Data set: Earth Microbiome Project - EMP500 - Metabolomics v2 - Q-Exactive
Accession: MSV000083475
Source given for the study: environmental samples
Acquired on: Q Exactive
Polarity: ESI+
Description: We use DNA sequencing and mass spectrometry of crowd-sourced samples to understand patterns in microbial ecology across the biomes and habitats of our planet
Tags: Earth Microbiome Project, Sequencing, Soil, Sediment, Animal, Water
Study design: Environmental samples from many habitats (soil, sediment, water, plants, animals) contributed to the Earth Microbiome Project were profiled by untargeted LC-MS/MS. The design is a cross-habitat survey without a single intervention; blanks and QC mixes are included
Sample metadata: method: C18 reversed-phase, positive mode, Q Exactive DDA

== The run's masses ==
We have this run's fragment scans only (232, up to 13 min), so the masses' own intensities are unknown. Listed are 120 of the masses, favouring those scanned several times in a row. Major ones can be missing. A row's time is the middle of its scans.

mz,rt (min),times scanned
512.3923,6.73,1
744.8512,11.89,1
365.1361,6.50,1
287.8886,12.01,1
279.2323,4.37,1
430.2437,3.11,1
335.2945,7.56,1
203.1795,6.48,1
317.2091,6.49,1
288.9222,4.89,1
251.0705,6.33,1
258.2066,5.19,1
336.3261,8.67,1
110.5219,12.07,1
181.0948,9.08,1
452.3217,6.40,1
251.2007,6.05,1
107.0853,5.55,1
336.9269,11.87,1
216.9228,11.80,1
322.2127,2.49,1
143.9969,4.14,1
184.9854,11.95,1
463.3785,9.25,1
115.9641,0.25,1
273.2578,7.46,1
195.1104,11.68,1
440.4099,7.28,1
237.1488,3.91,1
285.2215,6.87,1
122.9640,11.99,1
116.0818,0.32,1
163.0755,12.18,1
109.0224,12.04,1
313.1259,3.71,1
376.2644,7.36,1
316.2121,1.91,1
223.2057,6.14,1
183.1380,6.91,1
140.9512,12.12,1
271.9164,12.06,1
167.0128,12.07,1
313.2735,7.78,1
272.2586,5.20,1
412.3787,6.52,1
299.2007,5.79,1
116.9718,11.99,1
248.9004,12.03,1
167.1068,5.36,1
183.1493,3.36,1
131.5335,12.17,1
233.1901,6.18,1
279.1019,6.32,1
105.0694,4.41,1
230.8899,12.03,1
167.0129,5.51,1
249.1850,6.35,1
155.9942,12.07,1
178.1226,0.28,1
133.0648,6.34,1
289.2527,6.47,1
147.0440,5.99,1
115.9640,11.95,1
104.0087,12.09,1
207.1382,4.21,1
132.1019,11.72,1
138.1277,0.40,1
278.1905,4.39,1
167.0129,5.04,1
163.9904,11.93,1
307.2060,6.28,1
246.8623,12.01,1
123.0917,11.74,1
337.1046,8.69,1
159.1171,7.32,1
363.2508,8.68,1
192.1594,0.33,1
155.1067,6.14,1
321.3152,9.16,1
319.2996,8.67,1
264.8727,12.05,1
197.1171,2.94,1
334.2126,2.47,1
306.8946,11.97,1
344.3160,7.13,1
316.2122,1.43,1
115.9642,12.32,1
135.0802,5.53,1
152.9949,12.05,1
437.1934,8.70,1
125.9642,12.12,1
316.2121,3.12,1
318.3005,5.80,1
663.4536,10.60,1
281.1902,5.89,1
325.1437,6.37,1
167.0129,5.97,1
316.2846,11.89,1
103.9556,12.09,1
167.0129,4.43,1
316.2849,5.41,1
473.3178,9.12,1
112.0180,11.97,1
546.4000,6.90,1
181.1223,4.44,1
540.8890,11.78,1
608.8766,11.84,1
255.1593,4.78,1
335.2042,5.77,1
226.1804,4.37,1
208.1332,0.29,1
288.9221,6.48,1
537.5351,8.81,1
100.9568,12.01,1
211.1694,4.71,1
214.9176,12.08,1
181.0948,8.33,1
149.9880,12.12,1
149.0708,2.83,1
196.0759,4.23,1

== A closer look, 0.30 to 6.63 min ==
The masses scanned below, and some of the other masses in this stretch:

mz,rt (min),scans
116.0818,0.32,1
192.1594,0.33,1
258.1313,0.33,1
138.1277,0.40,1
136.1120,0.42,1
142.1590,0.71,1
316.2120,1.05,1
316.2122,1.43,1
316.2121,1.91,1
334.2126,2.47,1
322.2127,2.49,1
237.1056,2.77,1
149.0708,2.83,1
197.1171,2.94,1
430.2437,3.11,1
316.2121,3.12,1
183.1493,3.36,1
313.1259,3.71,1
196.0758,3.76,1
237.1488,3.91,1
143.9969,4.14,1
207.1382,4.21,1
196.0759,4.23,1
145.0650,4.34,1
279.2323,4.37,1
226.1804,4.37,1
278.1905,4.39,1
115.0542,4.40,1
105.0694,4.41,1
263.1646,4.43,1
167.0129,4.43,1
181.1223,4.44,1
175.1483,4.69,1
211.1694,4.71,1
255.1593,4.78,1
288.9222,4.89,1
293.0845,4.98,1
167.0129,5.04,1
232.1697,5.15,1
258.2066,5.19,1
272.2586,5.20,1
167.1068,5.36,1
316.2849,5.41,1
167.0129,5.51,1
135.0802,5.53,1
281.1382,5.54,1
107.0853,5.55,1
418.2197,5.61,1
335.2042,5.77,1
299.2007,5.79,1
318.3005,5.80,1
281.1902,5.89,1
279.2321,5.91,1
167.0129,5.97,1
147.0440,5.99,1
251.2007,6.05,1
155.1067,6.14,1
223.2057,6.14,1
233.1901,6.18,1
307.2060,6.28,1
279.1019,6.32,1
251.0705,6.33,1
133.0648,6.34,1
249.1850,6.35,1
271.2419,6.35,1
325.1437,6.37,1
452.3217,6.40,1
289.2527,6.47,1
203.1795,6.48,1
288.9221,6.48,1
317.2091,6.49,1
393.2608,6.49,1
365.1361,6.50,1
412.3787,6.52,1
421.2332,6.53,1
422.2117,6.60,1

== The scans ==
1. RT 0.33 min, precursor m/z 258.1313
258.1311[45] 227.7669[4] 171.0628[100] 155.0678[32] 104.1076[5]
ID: Ion formula C10H21NNaO5+; adduct and structure open. This ion alone may not settle the call. Estimated probability 0.91.
Annotated peaks: 104.1076 = C5H14NO+ | 155.0678 = C6H12NaO3+ | 171.0628 = C6H12NaO4+ (loss of C4H9NO) | 258.1311 = C10H21NNaO5+ (precursor)

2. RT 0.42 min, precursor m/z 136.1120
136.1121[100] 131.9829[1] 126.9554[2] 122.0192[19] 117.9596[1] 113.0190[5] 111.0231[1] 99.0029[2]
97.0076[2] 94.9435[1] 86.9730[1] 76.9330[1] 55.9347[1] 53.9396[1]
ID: Ion formula probably C9H14N+.

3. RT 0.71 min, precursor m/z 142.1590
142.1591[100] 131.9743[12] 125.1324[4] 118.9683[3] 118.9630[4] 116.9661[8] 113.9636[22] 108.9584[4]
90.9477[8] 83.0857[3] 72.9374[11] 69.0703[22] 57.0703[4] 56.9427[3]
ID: Ion formula C9H20N+; adduct and structure open. This scan alone may not settle the call.

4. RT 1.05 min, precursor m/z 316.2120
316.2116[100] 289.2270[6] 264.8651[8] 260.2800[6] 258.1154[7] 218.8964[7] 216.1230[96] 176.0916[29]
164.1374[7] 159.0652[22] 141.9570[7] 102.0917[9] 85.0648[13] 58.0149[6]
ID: Tentatively COC(=O)CCC(=O)OCCN1C(C)(C)CC(O)CC1(C)C (C16H29NO5, [M+H]+). Estimated probability 0.61.
Annotated peaks: 85.0648 = C5H9O+ | 102.0917 = C5H12NO+ | 159.0652 = C7H11O4+ | 176.0916 = C7H14NO4+ | 216.1230 = C10H18NO4+ | 316.2116 = C16H30NO5+ (precursor)
Chance of each structure for C16H29NO5 [M+H]+: COC(=O)CCC(=O)OCCN1C(C)(C)CC(O)CC1(C)C: 0.61 | C=C(CC(=O)OC)OOCCN1C(C)(C)CC(O)CC1(C)C: 0.06 | COC(=O)CCC(=O)OCCN1C(C)(C)CCC(O)C1(C)C: 0.03 | other: 0.30

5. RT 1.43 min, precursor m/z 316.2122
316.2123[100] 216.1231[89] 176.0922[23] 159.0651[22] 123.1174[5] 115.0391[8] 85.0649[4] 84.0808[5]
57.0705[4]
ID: Tentatively COC(=O)CCC(=O)OCCN1C(C)(C)CC(O)CC1(C)C (C16H29NO5, [M+H]+). Estimated probability 0.65.
Annotated peaks: 57.0705 = C4H9+ | 84.0808 = C5H10N+ | 85.0649 = C5H9O+ | 115.0391 = C5H7O3+ | 123.1174 = C9H15+ | 159.0651 = C7H11O4+ | 176.0922 = C7H14NO4+ | 216.1231 = C10H18NO4+ | 316.2123 = C16H30NO5+ (precursor)
Chance of each structure for C16H29NO5 [M+H]+: COC(=O)CCC(=O)OCCN1C(C)(C)CC(O)CC1(C)C: 0.65 | C=C(CC(=O)OC)OOCCN1C(C)(C)CC(O)CC1(C)C: 0.06 | COC(=O)CCC(=O)OCCN1C(C)(C)CCC(O)C1(C)C: 0.03 | other: 0.26

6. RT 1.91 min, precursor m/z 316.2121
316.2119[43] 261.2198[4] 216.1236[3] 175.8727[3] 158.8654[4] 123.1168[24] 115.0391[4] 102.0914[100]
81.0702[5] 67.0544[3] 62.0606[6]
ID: Likely formula C16H29NO5 ([M+H]+, ion C16H30NO5+). Estimated probability 0.88. Class: Fatty Acyls.
Annotated peaks: 62.0606 = C2H8NO+ | 81.0702 = C6H9+ | 102.0914 = C5H12NO+ | 115.0391 = C5H7O3+ | 123.1168 = C9H15+ | 316.2119 = C16H30NO5+ (precursor)
Chance of each structure for C16H29NO5 [M+H]+: COC(=O)CCC(=O)OCCN1C(C)(C)CC(O)CC1(C)C: 0.11 | CC1(C)CC(OC(=O)CCCC(=O)O)CC(C)(C)N1CCO (in silico): 0.03 | COC(=O)CCC(=O)OC1CC(C)(C)N(CCO)C(C)(C)C1 (in silico): 0.03 | other: 0.83

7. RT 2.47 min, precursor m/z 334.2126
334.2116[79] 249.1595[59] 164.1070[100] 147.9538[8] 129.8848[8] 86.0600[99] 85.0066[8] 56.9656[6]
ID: Likely formula C18H27N3O3 ([M+H]+, ion C18H28N3O3+). Estimated probability 0.81.
Annotated peaks: 86.0600 = C4H8NO+ | 164.1070 = C10H14NO+ | 249.1595 = C14H21N2O2+ (loss of C4H7NO) | 334.2116 = C18H28N3O3+ (precursor)

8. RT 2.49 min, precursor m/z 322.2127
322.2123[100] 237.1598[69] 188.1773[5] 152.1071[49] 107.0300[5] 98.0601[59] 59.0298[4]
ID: Likely formula C17H27N3O3 ([M+H]+, ion C17H28N3O3+). Estimated probability 0.73.
Annotated peaks: 98.0601 = C5H8NO+ | 152.1071 = C9H14NO+ | 237.1598 = C13H21N2O2+ (loss of C4H7NO) | 322.2123 = C17H28N3O3+ (precursor)

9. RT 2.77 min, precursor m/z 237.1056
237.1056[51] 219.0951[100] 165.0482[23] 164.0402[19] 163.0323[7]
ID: Likely formula C12H16N2OS ([M+H]+, ion C12H17N2OS+). Estimated probability 1.00.
Annotated peaks: 163.0323 = C8H7N2S+ (loss of C4H10O) | 164.0402 = C8H8N2S+• | 165.0482 = C8H9N2S+ (loss of C4H8O) | 219.0951 = C12H15N2S+ (loss of H2O) | 237.1056 = C12H17N2OS+ (precursor)
Chance of each structure for C12H16N2OS [M+H]+: Cc1ccc2nc(SCC(C)(C)O)[nH]c2c1: 0.21 | 2-methyl-1-(1-methylbenzimidazol-2-yl)sulfanylpropan-2-ol, Cn1c(SCC(C)(C)O)nc2ccccc21: 0.09 | other: 0.70

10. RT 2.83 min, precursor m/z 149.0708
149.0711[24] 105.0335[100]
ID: Likely formula C8H8N2O ([M+H]+, ion C8H9N2O+). Estimated probability 0.89.
Annotated peaks: 105.0335 = C7H5O+ (loss of CH4N2) | 149.0711 = C8H9N2O+ (precursor)
Chance of each structure for C8H8N2O [M+H]+: 2-hydrazinylidene-1-phenylethanone, NN=CC(=O)c1ccccc1: 0.12 | N-(aminomethylidene)benzamide, NC=NC(=O)c1ccccc1: 0.05 | other: 0.83

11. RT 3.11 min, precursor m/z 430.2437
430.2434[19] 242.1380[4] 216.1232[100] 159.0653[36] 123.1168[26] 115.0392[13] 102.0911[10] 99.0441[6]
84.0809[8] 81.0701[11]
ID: [M+H]+ of C21H35NO8, probably COC(=O)CCC(=O)OCCN1C(C)(C)CC(OC(=O)CCC(=O)OC)CC1(C)C. Estimated probability 0.78. Class: Carboxylic acids and derivatives.
Annotated peaks: 81.0701 = C6H9+ | 84.0809 = C5H10N+ tetrahydropyridinium (piperidine type) | 99.0441 = C5H7O2+ | 102.0911 = C5H12NO+ | 115.0392 = C5H7O3+ (piece *C(=O)CCC(=O)OC) | 123.1168 = C9H15+ | 159.0653 = C7H11O4+ (piece *CCOC(=O)CCC(=O)OC) | 216.1232 = C10H18NO4+ | 242.1380 = C12H20NO4+ | 430.2434 = C21H36NO8+ (precursor)
Chance of each structure for C21H35NO8 [M+H]+: COC(=O)CCC(=O)OCCN1C(C)(C)CC(OC(=O)CCC(=O)OC)CC1(C)C: 0.78 | other: 0.22

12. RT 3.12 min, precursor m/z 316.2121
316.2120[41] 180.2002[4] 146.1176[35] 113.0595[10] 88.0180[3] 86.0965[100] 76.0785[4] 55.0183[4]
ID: Likely formula C16H29NO5 ([M+H]+, ion C16H30NO5+). This scan alone may not settle the call. Estimated probability 0.84.
Annotated peaks: 55.0183 = C3H3O+ | 86.0965 = C5H12N+ | 113.0595 = C6H9O2+ | 146.1176 = C7H16NO2+ | 316.2120 = C16H30NO5+ (precursor)
Chance of each structure for C16H29NO5 [M+H]+: CC(C)CC(NC(=O)CCCCCCCCC(=O)O)C(=O)O (in silico): 0.08 | CCC(C)C(NC(=O)CCCCCCCCC(=O)O)C(=O)O (in silico): 0.04 | other: 0.88

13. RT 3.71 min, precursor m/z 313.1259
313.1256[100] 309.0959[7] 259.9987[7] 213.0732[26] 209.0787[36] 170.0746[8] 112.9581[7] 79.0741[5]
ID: Ion formula probably C13H22NaO7+. Estimated probability 0.71.
Annotated peaks: 209.0787 = C9H14NaO4+ | 213.0732 = C8H14NaO5+ | 313.1256 = C13H22NaO7+ (precursor)
Chance of each structure for C13H22O7 [M+Na]+: COC(=O)CC(C)OC(=O)CC(C)OC(=O)CC(C)O: 0.35 | other: 0.65

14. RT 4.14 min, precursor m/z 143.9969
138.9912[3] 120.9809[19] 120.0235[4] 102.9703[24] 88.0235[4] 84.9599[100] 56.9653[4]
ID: Likely calcium adduct ion: CaC4H5N2Na+. Estimated probability 0.80.

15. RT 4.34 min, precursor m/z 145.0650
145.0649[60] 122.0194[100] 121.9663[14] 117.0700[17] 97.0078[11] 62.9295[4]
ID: Ion formula probably C10H9O+. This ion alone may not settle the call. Much of the strong signal is not assigned to this ion.

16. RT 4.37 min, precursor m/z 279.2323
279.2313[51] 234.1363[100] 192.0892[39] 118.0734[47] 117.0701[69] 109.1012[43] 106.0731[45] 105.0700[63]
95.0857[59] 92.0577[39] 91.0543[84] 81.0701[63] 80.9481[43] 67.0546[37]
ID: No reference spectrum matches. No formula scored well. Low-mass fragments fit 109.1012 C8H13+, 105.0700 C8H9+, 95.0857 C7H11+, 91.0543 C7H7+, 81.0701 C6H9+, 67.0546 C5H7+.

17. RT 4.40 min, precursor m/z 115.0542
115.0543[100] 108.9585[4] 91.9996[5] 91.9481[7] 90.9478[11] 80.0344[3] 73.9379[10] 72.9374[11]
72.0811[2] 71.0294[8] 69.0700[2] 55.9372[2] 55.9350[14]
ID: Reads as inorganic or metal-containing ion. This scan alone may not settle the call. Estimated probability 0.78.

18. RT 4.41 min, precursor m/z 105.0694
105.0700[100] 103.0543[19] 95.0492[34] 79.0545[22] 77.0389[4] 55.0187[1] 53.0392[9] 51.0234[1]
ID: Ion formula C8H9+; adduct and structure open.

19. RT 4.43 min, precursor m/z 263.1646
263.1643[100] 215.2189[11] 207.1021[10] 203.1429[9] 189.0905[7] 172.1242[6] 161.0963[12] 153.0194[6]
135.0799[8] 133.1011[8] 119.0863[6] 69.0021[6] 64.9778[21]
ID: Ion formula probably C16H23O3+. Estimated probability 0.75.
Annotated peaks: 119.0863 = C9H11+ | 133.1011 = C10H13+ | 135.0799 = C9H11O+ | 161.0963 = C11H13O+ | 172.1242 = C13H16+• | 189.0905 = C12H13O2+ (loss of C4H10O) | 203.1429 = C14H19O+ (loss of C2H4O2) | 207.1021 = C12H15O3+ (loss of C4H8) | 263.1643 = C16H23O3+ (precursor)

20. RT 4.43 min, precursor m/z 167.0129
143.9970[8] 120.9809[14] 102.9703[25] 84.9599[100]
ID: Reads as inorganic or metal-containing ion. Estimated probability 0.80.

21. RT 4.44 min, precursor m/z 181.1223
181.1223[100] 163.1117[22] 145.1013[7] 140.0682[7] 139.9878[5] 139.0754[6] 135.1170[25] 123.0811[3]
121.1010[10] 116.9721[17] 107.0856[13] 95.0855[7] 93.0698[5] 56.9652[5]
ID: [M+H]+ of C11H16O2, probably Dihydroactinidiolide, CC1(C)CCCC2(C)OC(=O)C=C12. Estimated probability 0.74.
Annotated peaks: 93.0698 = C7H9+ (loss of C4H8O2) | 95.0855 = C7H11+ (loss of C4H6O2) | 107.0856 = C8H11+ (loss of C3H6O2) | 121.1010 = C9H13+ (loss of C2H4O2) | 123.0811 = C8H11O+ (loss of C3H6O) | 135.1170 = C10H15+ (loss of CH2O2) | 139.0754 = C8H11O2+ (loss of C3H6) | 145.1013 = C11H13+ (loss of 2 H2O) | 163.1117 = C11H15O+ (loss of H2O) | 181.1223 = C11H17O2+ (precursor)
Chance of each structure for C11H16O2 [M+H]+: Dihydroactinidiolide, CC1(C)CCCC2(C)OC(=O)C=C12: 0.74 | other: 0.26

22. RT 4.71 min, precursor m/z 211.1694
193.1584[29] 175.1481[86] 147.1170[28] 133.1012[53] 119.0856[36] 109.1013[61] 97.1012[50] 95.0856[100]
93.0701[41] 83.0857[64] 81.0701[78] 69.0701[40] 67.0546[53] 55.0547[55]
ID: Probably FA 13:1;O, C13H24O3, as [M+H-H2O]+. Estimated probability 0.74.
Annotated peaks: 55.0547 = C4H7+ | 67.0546 = C5H7+ | 69.0701 = C5H9+ | 81.0701 = C6H9+ | 83.0857 = C6H11+ | 93.0701 = C7H9+ | 95.0856 = C7H11+ | 97.1012 = C7H13+ | 109.1013 = C8H13+ | 133.1012 = C10H13+ | 147.1170 = C11H15+ | 175.1481 = C13H19+ (loss of 2 H2O) | 193.1584 = C13H21O+ (loss of H2O)

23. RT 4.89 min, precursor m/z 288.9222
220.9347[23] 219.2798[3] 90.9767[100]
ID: Reads as inorganic or metal-containing ion. Estimated probability 0.65.

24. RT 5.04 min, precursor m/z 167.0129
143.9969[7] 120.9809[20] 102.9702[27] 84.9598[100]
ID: Reads as inorganic or metal-containing ion. Estimated probability 0.80.

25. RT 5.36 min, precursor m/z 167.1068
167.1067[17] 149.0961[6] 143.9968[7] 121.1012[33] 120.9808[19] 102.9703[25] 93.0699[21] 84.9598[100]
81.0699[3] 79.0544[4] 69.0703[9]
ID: Ion formula C10H15O2+; adduct and structure open. Much of the strong signal is not assigned to this ion.

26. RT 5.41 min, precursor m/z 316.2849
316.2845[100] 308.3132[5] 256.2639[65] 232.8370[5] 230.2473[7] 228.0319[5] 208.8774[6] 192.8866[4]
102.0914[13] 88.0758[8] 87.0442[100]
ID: Tentatively 2-[dodecyl(2-hydroxyethyl)amino]ethyl acetate, CCCCCCCCCCCCN(CCO)CCOC(C)=O or a related isomer (C18H37NO3, [M+H]+). Estimated probability 0.51.
Annotated peaks: 87.0442 = C4H7O2+ | 88.0758 = C4H10NO+ | 102.0914 = C5H12NO+ | 230.2473 = C14H32NO+ (loss of C4H6O2) | 256.2639 = C16H34NO+ (loss of C2H4O2) | 316.2845 = C18H38NO3+ (precursor)
Chance of each structure for C18H37NO3 [M+H]+: 2-[dodecyl(2-hydroxyethyl)amino]ethyl acetate, CCCCCCCCCCCCN(CCO)CCOC(C)=O: 0.35 | other: 0.65

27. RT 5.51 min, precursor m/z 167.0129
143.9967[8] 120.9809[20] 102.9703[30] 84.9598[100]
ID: Reads as inorganic or metal-containing ion. Estimated probability 0.80.

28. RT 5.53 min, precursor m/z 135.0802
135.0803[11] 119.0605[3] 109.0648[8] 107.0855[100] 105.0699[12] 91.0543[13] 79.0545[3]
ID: Likely formula C9H10O ([M+H]+, ion C9H11O+). Estimated probability 0.88. Class: Benzene and substituted derivatives.
Annotated peaks: 91.0543 = C7H7+ (loss of C2H4O) | 105.0699 = C8H9+ (loss of CH2O) | 107.0855 = C8H11+ (loss of CO) | 109.0648 = C7H9O+ (loss of C2H2) | 135.0803 = C9H11O+ (precursor)
Chance of each structure for C9H10O [M+H]+: 3,4-Dimethylbenzaldehyde, Cc1ccc(C=O)cc1C: 0.15 | 2,4-Dimethylbenzaldehyde, Cc1ccc(C=O)c(C)c1: 0.07 | 3,5-Dimethylbenzaldehyde, Cc1cc(C)cc(C=O)c1: 0.04 | other: 0.74

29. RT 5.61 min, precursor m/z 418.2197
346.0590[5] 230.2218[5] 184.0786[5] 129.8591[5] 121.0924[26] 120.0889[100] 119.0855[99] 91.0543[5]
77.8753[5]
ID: Ion formula probably C21H33NNaO6+. This ion alone may not settle the call. Much of the strong signal is not assigned to this ion.

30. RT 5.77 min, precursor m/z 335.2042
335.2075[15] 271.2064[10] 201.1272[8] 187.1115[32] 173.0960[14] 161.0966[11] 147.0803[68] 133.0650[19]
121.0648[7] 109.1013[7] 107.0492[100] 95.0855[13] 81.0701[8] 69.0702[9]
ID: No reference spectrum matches. Tentative formulas, best first: C20H31O2S+, score 0.30. Low-mass fragments fit 121.0648 C8H9O+, 109.1013 C8H13+, 107.0492 C7H7O+, 95.0855 C7H11+, 81.0701 C6H9+, 69.0702 C5H9+.

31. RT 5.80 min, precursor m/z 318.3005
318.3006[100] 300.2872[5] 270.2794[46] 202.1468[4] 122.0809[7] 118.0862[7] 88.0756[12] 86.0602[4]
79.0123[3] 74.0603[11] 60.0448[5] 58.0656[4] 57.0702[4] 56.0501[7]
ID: Tentatively N,N-bis(2-hydroxyethyl)tetradecan-1-amine oxide, CCCCCCCCCCCCCC[N+]([O-])(CCO)CCO or a related isomer (C18H39NO3, [M+H]+). Estimated probability 0.67. Class: Organonitrogen compounds.
Annotated peaks: 56.0501 = C3H6N+ | 57.0702 = C4H9+ | 58.0656 = C3H8N+ | 60.0448 = C2H6NO+ | 74.0603 = C3H8NO+ | 86.0602 = C4H8NO+ | 88.0756 = C4H10NO+ | 118.0862 = C5H12NO2+ | 122.0809 = C4H12NO3+ | 270.2794 = C17H36NO+ (loss of CH4O2) | 318.3006 = C18H40NO3+ (precursor)

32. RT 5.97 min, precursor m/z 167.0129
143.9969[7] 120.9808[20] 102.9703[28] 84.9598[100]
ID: Reads as inorganic or metal-containing ion. Estimated probability 0.80.

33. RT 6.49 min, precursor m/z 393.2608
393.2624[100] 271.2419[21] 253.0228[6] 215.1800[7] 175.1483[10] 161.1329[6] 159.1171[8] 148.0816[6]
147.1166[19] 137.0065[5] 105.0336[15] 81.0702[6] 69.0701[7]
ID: Ion formula C21H38NaO5+; adduct and structure open. This ion alone may not settle the call. Estimated probability 0.94.
Annotated peaks: 69.0701 = C5H9+ | 81.0702 = C6H9+ | 105.0336 = C7H5O+ | 147.1166 = C11H15+ | 159.1171 = C12H15+ | 161.1329 = C12H17+ | 175.1483 = C13H19+ | 215.1800 = C16H23+ | 271.2419 = C20H31+ | 393.2624 = C21H38NaO5+ (precursor)

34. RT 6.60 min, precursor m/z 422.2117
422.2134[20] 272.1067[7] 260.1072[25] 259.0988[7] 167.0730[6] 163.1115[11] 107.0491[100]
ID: Ion formula probably C29H28NO2+. This ion alone may not settle the call. Estimated probability 0.61.
Annotated peaks: 107.0491 = C7H7O+ | 163.1115 = C11H15O+ | 260.1072 = C18H14NO+ | 272.1067 = C19H14NO+ | 422.2134 = C29H28NO2+ (precursor)

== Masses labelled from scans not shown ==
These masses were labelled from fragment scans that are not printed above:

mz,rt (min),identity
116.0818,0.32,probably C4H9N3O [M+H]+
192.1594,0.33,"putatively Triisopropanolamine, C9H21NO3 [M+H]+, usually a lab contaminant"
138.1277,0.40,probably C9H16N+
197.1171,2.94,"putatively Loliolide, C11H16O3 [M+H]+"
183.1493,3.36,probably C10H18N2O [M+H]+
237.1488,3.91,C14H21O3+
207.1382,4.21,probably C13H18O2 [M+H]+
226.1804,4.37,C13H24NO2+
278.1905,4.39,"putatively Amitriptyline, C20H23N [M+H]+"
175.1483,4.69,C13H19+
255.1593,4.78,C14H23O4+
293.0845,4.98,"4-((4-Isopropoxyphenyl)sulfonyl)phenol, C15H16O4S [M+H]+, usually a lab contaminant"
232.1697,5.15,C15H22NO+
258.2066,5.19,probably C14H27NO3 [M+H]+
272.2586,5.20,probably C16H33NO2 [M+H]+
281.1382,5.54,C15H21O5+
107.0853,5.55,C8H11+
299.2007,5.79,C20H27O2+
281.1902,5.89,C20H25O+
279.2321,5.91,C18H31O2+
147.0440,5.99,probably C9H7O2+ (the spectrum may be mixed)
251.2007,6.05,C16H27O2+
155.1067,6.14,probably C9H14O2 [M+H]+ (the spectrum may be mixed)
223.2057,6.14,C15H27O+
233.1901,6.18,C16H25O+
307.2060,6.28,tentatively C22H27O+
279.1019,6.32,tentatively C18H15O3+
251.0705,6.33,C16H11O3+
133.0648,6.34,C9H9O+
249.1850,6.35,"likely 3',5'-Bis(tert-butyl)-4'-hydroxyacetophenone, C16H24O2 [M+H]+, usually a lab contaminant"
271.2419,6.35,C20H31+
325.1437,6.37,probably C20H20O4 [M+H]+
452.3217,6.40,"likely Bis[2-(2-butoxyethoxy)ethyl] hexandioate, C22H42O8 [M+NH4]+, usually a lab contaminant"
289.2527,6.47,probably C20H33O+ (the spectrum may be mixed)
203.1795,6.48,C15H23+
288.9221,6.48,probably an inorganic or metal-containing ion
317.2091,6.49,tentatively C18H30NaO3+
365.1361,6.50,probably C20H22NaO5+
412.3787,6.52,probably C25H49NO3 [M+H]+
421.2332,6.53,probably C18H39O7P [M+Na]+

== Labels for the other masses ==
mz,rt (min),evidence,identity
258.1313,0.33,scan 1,probably C10H21NNaO5+
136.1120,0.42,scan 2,tentatively C9H14N+
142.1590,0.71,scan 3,probably C9H20N+
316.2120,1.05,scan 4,"tentatively COC(=O)CCC(=O)OCCN1C(C)(C)CC(O)CC1(C)C, C16H29NO5 [M+H]+, usually a lab contaminant"
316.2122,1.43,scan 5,"tentatively COC(=O)CCC(=O)OCCN1C(C)(C)CC(O)CC1(C)C, C16H29NO5 [M+H]+, usually a lab contaminant"
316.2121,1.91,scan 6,probably C16H29NO5 [M+H]+
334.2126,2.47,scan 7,probably C18H27N3O3 [M+H]+
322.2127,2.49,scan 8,probably C17H27N3O3 [M+H]+
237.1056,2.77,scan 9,probably C12H16N2OS [M+H]+
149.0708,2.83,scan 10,probably C8H8N2O [M+H]+
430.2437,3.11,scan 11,"likely COC(=O)CCC(=O)OCCN1C(C)(C)CC(OC(=O)CCC(=O)OC)CC1(C)C, C21H35NO8 [M+H]+, usually a lab contaminant"
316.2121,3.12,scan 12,probably C16H29NO5 [M+H]+
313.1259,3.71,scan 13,tentatively C13H22NaO7+
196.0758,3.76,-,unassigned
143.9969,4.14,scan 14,probably a calcium adduct ion
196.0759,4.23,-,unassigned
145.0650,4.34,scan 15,tentatively C10H9O+ (the spectrum may be mixed)
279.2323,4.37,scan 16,unassigned
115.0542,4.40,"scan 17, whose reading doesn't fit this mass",unassigned
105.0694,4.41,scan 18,probably C8H9+
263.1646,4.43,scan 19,tentatively C16H23O3+
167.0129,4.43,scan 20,probably an inorganic or metal-containing ion
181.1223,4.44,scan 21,"likely Dihydroactinidiolide, C11H16O2 [M+H]+"
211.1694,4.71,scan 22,"likely FA 13:1;O, C13H24O3 [M+H-H2O]+"
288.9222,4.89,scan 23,probably an inorganic or metal-containing ion
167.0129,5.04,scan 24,probably an inorganic or metal-containing ion
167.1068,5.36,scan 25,probably C10H15O2+ (the spectrum may be mixed)
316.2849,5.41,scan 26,"tentatively 2-[dodecyl(2-hydroxyethyl)amino]ethyl acetate or an isomer, C18H37NO3 [M+H]+, usually a lab contaminant"
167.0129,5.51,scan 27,probably an inorganic or metal-containing ion
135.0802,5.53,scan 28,probably C9H10O [M+H]+
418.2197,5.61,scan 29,tentatively C21H33NNaO6+ (the spectrum may be mixed)
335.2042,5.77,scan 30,unassigned
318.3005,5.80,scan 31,"tentatively N,N-bis(2-hydroxyethyl)tetradecan-1-amine oxide or an isomer, C18H39NO3 [M+H]+, usually a lab contaminant"
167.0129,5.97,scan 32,probably an inorganic or metal-containing ion
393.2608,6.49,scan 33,probably C21H38NaO5+
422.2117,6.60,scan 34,tentatively C29H28NO2+